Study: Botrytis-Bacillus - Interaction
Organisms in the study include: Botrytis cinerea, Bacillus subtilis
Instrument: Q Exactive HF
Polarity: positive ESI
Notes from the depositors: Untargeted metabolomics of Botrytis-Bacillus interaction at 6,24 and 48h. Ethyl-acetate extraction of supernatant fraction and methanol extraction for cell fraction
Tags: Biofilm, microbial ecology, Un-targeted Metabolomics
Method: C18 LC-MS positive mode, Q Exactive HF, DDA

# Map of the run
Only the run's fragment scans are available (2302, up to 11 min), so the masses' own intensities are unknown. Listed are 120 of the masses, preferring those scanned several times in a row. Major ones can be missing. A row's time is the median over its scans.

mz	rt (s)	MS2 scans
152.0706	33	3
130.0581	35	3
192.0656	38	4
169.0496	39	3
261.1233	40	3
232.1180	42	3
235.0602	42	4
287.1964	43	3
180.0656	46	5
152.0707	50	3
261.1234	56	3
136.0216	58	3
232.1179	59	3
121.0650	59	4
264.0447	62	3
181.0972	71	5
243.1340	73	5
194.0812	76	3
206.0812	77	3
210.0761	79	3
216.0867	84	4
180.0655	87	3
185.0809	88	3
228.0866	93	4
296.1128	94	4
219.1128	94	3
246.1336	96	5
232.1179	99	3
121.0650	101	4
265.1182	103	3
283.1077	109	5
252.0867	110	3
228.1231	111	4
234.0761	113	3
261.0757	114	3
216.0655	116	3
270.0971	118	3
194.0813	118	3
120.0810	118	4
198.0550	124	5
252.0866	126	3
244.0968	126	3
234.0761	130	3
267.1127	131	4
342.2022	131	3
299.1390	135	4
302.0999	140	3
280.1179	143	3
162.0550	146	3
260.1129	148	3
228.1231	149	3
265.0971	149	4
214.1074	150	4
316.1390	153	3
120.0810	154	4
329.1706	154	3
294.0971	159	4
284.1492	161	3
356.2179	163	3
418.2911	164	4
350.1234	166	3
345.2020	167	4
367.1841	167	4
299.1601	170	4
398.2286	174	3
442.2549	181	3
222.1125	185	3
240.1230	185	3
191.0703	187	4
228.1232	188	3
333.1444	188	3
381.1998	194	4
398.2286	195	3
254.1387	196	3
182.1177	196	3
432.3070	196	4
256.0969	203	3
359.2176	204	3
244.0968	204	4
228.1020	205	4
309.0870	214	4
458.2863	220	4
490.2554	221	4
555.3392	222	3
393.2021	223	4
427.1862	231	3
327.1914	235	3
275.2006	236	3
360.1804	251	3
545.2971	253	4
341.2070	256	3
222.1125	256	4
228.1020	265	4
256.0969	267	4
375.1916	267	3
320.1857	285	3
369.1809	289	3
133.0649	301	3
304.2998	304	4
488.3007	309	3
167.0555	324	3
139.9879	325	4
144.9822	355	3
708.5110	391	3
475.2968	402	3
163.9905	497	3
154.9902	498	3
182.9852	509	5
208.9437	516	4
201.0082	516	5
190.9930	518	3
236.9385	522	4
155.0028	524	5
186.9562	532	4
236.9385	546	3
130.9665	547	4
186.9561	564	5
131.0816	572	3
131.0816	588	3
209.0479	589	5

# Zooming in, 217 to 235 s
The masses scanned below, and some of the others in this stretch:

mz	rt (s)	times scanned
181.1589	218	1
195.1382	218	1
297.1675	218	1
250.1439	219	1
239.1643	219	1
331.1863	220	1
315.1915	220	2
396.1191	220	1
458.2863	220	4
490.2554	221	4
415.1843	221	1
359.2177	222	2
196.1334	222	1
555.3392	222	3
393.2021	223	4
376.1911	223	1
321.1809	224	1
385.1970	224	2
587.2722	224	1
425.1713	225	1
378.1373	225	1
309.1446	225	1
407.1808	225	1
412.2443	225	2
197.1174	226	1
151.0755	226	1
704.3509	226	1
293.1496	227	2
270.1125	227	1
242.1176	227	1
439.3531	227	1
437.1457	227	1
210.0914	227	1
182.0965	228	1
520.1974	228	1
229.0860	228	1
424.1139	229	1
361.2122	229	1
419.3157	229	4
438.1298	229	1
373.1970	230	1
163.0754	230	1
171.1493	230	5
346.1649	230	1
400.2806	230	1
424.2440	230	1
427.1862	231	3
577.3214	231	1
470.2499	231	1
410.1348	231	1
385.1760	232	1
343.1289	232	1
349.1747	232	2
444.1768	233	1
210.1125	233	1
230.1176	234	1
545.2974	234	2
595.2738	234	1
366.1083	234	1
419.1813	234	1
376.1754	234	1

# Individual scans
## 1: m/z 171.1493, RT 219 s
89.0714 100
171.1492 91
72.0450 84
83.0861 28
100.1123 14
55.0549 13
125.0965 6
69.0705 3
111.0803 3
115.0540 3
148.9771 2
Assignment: Likely formula C9H18N2O ([M+H]+, ion C9H19N2O+).
Peaks: 171.1492: C9H19N2O+ (precursor); 125.0965: C8H13O+; 100.1123: C6H14N+; 89.0714: C3H9N2O+; 83.0861: C6H11+; 72.0450: C3H6NO+; 55.0549: C4H7+
Chance of each structure for C9H18N2O [M+H]+: 3-Cyclohexyl-1,1-dimethylurea, CN(C)C(=O)NC1CCCCC1: 0.28; something else: 0.72

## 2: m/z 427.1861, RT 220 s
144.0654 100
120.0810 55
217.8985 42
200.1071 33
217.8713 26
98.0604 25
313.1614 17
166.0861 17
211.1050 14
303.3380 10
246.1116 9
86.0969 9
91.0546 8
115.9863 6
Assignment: Likely formula C23H26N2O6 ([M+H]+, ion C23H27N2O6+). Class: Carboxylic acids and derivatives. This scan alone may not settle the call.
Peaks: 200.1071: C13H14NO+; 166.0861: C9H12NO2+; 144.0654: C6H10NO3+; 120.0810: C8H10N+; 98.0604: C5H8NO+; 91.0546: C7H7+; 86.0969: C5H12N+
Chance of each structure for C23H26N2O6 [M+H]+: O=C(CCCC(=O)NC(Cc1ccccc1)C(=O)O)NC(Cc1ccccc1)C(=O)O (in silico): 0.10; something else: 0.90

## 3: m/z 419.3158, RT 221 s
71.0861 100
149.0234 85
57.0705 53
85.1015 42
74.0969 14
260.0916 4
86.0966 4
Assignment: Likely formula C26H42O4 ([M+H]+, ion C26H43O4+). Class: Benzene and substituted derivatives.
Peaks: 149.0234: C8H5O3+; 85.1015: C6H13+; 71.0861: C5H11+; 57.0705: C4H9+

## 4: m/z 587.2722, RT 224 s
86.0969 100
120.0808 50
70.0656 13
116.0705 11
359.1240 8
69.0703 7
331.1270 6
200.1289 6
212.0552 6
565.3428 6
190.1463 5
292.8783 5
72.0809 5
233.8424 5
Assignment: Fragments with one fitting formula: 120.0808 C8H10N+, 116.0705 C5H10NO2+, 86.0969 C5H12N+, 70.0656 C4H8N+, 69.0703 C5H9+. Possible markers: 120.0808 (phenylalanine immonium), 86.0969 (leucine or isoleucine immonium). No confident formula. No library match.

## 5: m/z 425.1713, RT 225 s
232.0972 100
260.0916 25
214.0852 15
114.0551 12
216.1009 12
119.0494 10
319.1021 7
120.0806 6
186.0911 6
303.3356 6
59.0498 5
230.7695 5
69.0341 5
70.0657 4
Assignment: Likely formula C23H24N2O6 ([M+H]+, ion C23H25N2O6+). Class: Carboxylic acids and derivatives.
Peaks: 260.0916: C14H14NO4+; 232.0972: C13H14NO3+; 186.0911: C12H12NO+; 120.0806: C8H10N+; 119.0494: C8H7O+; 114.0551: C5H8NO2+; 70.0657: C4H8N+; 69.0341: C4H5O+; 59.0498: C3H7O+

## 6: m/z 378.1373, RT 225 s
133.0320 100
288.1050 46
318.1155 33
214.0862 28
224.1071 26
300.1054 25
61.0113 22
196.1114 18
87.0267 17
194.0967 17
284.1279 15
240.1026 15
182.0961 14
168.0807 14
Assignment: Likely formula C19H23NO5S ([M+H]+, ion C19H24NO5S+).
Peaks: 300.1054: C17H18NO2S+; 284.1279: C17H18NO3+; 240.1026: C15H14NO2+; 224.1071: C15H14NO+; 214.0862: C13H12NO2+; 194.0967: C14H12N+; 182.0961: C13H12N+; 168.0807: C12H10N+; 133.0320: C5H9O2S+; 87.0267: C4H7S+; 61.0113: C2H5S+

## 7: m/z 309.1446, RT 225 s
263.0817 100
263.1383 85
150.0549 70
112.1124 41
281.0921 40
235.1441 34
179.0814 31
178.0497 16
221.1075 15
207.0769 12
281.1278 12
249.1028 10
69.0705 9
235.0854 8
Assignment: Likely formula C15H20N2O5 ([M+H]+, ion C15H21N2O5+).

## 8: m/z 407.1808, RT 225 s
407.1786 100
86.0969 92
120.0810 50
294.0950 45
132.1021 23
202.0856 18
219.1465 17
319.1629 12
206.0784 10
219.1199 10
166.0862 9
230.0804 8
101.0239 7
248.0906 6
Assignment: Fragments with one fitting formula: 132.1021 C6H14NO2+, 120.0810 C8H10N+, 101.0239 C4H5O3+, 86.0969 C5H12N+. Possible markers: 120.0810 (phenylalanine immonium), 86.0969 (leucine or isoleucine immonium). No confident formula. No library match.

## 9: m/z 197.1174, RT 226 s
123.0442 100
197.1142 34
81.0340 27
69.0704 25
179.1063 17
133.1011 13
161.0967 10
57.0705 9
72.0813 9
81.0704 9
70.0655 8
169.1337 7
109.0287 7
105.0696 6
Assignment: The ion is C11H17O3+.
Peaks: 179.1063: C11H15O2+; 161.0967: C11H13O+; 133.1011: C10H13+; 123.0442: C7H7O2+; 109.0287: C6H5O2+; 105.0696: C8H9+; 81.0704: C6H9+; 81.0340: C5H5O+; 69.0704: C5H9+; 57.0705: C4H9+

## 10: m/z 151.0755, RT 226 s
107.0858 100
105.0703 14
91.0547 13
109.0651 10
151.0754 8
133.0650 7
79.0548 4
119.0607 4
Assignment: Likely formula C9H10O2 ([M+H]+, ion C9H11O2+). Class: Benzene and substituted derivatives.
Peaks: 151.0754: C9H11O2+ (precursor); 133.0650: C9H9O+; 109.0651: C7H9O+; 107.0858: C8H11+; 105.0703: C8H9+; 91.0547: C7H7+; 79.0548: C6H7+
Chance of each structure for C9H10O2 [M+H]+: 3,4-Dimethylbenzoic acid, Cc1ccc(C(=O)O)cc1C: 0.23; Hydrocinnamic acid, O=C(O)CCc1ccccc1: 0.09; 3,5-dimethylbenzoic acid, Cc1cc(C)cc(C(=O)O)c1: 0.08; 2,3-dimethylbenzoic acid, Cc1cccc(C(=O)O)c1C: 0.07; 2,4-dimethylbenzoic acid, Cc1ccc(C(=O)O)c(C)c1: 0.05; something else: 0.48

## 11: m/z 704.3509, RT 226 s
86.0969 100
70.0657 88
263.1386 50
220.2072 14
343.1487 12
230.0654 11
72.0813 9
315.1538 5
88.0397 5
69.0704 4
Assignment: Fragments with one fitting formula: 86.0969 C5H12N+, 72.0813 C4H10N+, 70.0657 C4H8N+. Possible markers: 86.0969 (leucine or isoleucine immonium), 70.0657 (proline immonium). No confident formula. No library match.

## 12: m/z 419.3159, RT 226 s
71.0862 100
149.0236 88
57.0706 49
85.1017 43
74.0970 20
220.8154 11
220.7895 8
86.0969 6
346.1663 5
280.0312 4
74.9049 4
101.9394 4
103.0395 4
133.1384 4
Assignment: Likely formula C26H42O4 ([M+H]+, ion C26H43O4+). Class: Benzene and substituted derivatives.
Peaks: 149.0236: C8H5O3+; 85.1017: C6H13+; 71.0862: C5H11+; 57.0706: C4H9+

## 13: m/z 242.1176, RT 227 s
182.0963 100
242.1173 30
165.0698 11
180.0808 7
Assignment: The ion is C15H16NO2+.
Peaks: 242.1173: C15H16NO2+ (precursor); 182.0963: C13H12N+; 180.0808: C13H10N+; 165.0698: C13H9+

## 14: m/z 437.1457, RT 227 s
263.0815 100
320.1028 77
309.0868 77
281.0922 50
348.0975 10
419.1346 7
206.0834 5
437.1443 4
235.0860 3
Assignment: Likely formula C22H20N4O6 ([M+H]+, ion C22H21N4O6+).
Peaks: 437.1443: C22H21N4O6+ (precursor); 419.1346: C22H19N4O5+; 320.1028: C18H14N3O3+; 309.0868: C17H13N2O4+; 281.0922: C16H13N2O3+; 263.0815: C16H11N2O2+

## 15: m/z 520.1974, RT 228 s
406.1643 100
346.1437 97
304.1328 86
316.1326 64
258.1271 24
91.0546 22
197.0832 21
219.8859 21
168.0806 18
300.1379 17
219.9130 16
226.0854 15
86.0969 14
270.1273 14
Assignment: Fragments with one fitting formula: 91.0546 C7H7+, 86.0969 C5H12N+. Possible markers: 91.0546 (benzyl or tropylium). No confident formula. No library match.

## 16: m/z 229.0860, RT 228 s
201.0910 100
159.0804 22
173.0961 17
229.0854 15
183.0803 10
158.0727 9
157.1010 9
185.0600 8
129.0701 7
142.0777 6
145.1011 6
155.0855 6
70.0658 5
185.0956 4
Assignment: The ion is C14H13O3+.
Peaks: 229.0854: C14H13O3+ (precursor); 201.0910: C13H13O2+; 185.0956: C13H13O+; 185.0600: C12H9O2+; 183.0803: C13H11O+; 173.0961: C12H13O+; 159.0804: C11H11O+; 157.1010: C12H13+; 155.0855: C12H11+; 145.1011: C11H13+; 129.0701: C10H9+

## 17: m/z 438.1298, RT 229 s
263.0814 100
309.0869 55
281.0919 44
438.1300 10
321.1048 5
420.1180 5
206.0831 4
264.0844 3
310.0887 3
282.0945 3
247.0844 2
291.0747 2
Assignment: Likely formula C22H19N3O7 ([M+H]+, ion C22H20N3O7+). Class: Carboxylic acids and derivatives.
Peaks: 438.1300: C22H20N3O7+ (precursor); 309.0869: C17H13N2O4+; 281.0919: C16H13N2O3+; 263.0814: C16H11N2O2+
Chance of each structure for C22H19N3O7 [M+H]+: O=C(O)CCC(NC(=O)c1cc2c([nH]c3ccccc32)c(-c2ccc(CO)o2)n1)C(=O)O (in silico): 0.21; something else: 0.79

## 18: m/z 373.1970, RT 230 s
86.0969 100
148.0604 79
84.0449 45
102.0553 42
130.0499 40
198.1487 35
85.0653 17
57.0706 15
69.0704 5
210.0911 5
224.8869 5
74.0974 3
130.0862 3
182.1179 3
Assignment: Likely formula C17H28N2O7 ([M+H]+, ion C17H29N2O7+). Class: Carboxylic acids and derivatives.
Peaks: 210.0911: C14H12NO+; 198.1487: C11H20NO2+; 148.0604: C5H10NO4+; 130.0499: C5H8NO3+; 102.0553: C4H8NO2+; 86.0969: C5H12N+; 85.0653: C5H9O+; 84.0449: C4H6NO+; 69.0704: C5H9+; 57.0706: C4H9+

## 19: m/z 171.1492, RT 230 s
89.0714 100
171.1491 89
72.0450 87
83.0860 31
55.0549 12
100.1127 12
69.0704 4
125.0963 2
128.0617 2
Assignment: Likely formula C9H18N2O ([M+H]+, ion C9H19N2O+).
Peaks: 171.1491: C9H19N2O+ (precursor); 100.1127: C6H14N+; 89.0714: C3H9N2O+; 83.0860: C6H11+; 72.0450: C3H6NO+; 69.0704: C5H9+; 55.0549: C4H7+
Chance of each structure for C9H18N2O [M+H]+: 3-Cyclohexyl-1,1-dimethylurea, CN(C)C(=O)NC1CCCCC1: 0.28; something else: 0.72

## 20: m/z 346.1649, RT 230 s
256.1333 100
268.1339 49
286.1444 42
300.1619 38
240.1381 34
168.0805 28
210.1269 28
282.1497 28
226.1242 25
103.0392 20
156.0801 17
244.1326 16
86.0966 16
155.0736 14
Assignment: Likely formula C19H23NO5 ([M+H]+, ion C19H24NO5+).
Peaks: 286.1444: C17H20NO3+; 282.1497: C18H20NO2+; 268.1339: C17H18NO2+; 256.1333: C16H18NO2+; 240.1381: C16H18NO+; 226.1242: C15H16NO+; 168.0805: C12H10N+; 155.0736: C11H9N+•; 103.0392: C4H7O3+; 86.0966: C5H12N+

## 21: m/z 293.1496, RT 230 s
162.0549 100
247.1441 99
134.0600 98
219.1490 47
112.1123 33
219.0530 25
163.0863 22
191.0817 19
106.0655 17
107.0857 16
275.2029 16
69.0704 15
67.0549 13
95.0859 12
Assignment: Likely formula C15H20N2O4 ([M+H]+, ion C15H21N2O4+). Class: Carboxylic acids and derivatives.
Peaks: 247.1441: C14H19N2O2+; 219.1490: C13H19N2O+; 219.0530: C11H9NO4+•; 191.0817: C10H11N2O2+; 163.0863: C9H11N2O+; 162.0549: C9H8NO2+; 134.0600: C8H8NO+; 112.1123: C7H14N+; 107.0857: C8H11+; 106.0655: C7H8N+; 95.0859: C7H11+; 69.0704: C5H9+; 67.0549: C5H7+

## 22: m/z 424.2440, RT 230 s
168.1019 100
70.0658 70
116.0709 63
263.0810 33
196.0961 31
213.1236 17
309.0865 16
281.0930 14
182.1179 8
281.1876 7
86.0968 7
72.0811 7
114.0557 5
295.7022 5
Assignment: Likely formula C21H33N3O6 ([M+H]+, ion C21H34N3O6+).
Peaks: 281.1876: C15H25N2O3+; 213.1236: C10H17N2O3+; 182.1179: C10H16NO2+; 168.1019: C9H14NO2+; 116.0709: C5H10NO2+; 114.0557: C5H8NO2+; 86.0968: C5H12N+; 72.0811: C4H10N+; 70.0658: C4H8N+

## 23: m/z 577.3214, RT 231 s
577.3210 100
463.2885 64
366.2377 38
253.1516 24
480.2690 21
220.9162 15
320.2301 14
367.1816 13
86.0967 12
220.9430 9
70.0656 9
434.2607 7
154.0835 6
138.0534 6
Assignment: Likely formula C27H46N4O8 ([M+Na]+, ion C27H46N4NaO8+). Class: Carboxylic acids and derivatives. Another ion of the same compound would help confirm this.
Peaks: 577.3210: C27H46N4NaO8+ (precursor); 480.2690: C22H39N3NaO7+; 367.1816: C11H28N4NaO8+; 366.2377: C17H33N3NaO4+; 253.1516: C8H21N4O5+; 138.0534: C5H9NNaO2+; 86.0967: C5H12N+; 70.0656: C4H8N+

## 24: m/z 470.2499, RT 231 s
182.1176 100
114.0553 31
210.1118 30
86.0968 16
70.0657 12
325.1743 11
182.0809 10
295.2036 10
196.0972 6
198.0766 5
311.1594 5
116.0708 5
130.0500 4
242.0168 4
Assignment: Fragments with one fitting formula: 114.0553 C5H8NO2+, 86.0968 C5H12N+, 70.0657 C4H8N+. Possible markers: 86.0968 (leucine or isoleucine immonium). No confident formula. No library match.

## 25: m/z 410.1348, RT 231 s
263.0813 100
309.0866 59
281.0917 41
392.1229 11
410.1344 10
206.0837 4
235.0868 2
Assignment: Likely formula C21H19N3O6 ([M+H]+, ion C21H20N3O6+).

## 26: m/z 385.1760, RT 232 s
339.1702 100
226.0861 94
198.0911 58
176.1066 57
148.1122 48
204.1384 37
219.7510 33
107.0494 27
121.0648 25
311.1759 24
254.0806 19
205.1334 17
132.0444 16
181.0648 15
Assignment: Likely formula C21H24N2O5 ([M+H]+, ion C21H25N2O5+).
Peaks: 339.1702: C20H23N2O3+; 311.1759: C19H23N2O2+; 226.0861: C14H12NO2+; 205.1334: C12H17N2O+; 204.1384: C13H18NO+; 198.0911: C13H12NO+; 181.0648: C13H9O+; 176.1066: C11H14NO+; 148.1122: C10H14N+; 132.0444: C8H6NO+; 121.0648: C8H9O+; 107.0494: C7H7O+

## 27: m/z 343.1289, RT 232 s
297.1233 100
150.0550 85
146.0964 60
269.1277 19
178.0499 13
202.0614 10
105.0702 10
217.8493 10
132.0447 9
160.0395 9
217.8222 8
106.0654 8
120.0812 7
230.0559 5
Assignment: Likely formula C18H18N2O5 ([M+H]+, ion C18H19N2O5+). Class: Carboxylic acids and derivatives.
Peaks: 297.1233: C17H17N2O3+; 178.0499: C9H8NO3+; 160.0395: C9H6NO2+; 150.0550: C8H8NO2+; 146.0964: C10H12N+; 132.0447: C8H6NO+; 120.0812: C8H10N+; 106.0654: C7H8N+; 105.0702: C8H9+

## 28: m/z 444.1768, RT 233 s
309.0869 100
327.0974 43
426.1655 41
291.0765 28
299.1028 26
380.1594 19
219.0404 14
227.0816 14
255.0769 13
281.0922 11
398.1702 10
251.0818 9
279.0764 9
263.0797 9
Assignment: Likely formula C22H25N3O7 ([M+H]+, ion C22H26N3O7+). Class: Harmala alkaloids.
Peaks: 380.1594: C18H24N2O7+•; 327.0974: C17H15N2O5+; 309.0869: C17H13N2O4+; 299.1028: C16H15N2O4+; 281.0922: C16H13N2O3+; 279.0764: C16H11N2O3+; 255.0769: C14H11N2O3+; 251.0818: C15H11N2O2+; 227.0816: C13H11N2O2+; 219.0404: C10H7N2O4+

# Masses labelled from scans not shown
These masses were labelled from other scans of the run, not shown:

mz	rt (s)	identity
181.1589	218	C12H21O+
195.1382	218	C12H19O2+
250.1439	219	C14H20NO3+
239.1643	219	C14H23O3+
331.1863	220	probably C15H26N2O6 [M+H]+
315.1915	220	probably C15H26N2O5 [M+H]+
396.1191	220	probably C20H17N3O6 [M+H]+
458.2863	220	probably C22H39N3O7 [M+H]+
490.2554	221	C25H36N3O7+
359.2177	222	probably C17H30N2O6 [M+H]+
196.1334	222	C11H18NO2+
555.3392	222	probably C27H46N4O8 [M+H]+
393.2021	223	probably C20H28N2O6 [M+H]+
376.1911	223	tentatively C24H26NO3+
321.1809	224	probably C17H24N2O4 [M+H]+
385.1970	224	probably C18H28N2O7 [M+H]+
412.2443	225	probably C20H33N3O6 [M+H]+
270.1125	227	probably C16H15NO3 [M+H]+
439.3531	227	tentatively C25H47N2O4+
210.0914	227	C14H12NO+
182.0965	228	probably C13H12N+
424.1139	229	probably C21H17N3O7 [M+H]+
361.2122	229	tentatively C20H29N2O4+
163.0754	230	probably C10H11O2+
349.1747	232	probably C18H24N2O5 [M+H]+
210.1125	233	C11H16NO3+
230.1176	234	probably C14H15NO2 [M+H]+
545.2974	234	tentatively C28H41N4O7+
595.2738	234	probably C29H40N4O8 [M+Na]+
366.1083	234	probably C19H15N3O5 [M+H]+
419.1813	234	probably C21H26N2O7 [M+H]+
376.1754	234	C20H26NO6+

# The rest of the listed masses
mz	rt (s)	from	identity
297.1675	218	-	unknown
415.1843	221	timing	probably [M+Na]+ of the molecule that gives 393.2021 (C20H28N2O6)
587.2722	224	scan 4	unknown
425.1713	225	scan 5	probably C23H24N2O6 [M+H]+
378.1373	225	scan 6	probably C19H23NO5S [M+H]+
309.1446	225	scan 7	probably C15H20N2O5 [M+H]+
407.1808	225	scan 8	unknown
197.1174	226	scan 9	C11H17O3+
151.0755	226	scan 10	probably C9H10O2 [M+H]+
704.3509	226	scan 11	unknown
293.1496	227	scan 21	probably C15H20N2O4 [M+H]+
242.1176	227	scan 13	C15H16NO2+
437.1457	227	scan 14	probably C22H20N4O6 [M+H]+
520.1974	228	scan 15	unknown
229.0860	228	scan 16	C14H13O3+
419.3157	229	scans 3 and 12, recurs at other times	probably C26H42O4 [M+H]+ (perhaps background, or a peak's tail)
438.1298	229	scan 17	probably C22H19N3O7 [M+H]+
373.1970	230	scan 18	probably C17H28N2O7 [M+H]+
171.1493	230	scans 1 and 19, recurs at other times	probably C9H18N2O [M+H]+ (perhaps background, or a peak's tail)
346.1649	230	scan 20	probably C19H23NO5 [M+H]+
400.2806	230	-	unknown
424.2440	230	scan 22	probably C21H33N3O6 [M+H]+
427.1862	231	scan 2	probably C23H26N2O6 [M+H]+
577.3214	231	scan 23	probably C27H46N4O8 [M+Na]+
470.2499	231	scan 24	unknown
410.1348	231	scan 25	probably C21H19N3O6 [M+H]+
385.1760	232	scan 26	probably C21H24N2O5 [M+H]+
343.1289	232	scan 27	probably C18H18N2O5 [M+H]+
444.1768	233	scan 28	probably C22H25N3O7 [M+H]+

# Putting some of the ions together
- At 223 s, 2 masses probably come from one molecule, C20H28N2O6: 393.2021 [M+H]+ and 415.1843 [M+Na]+.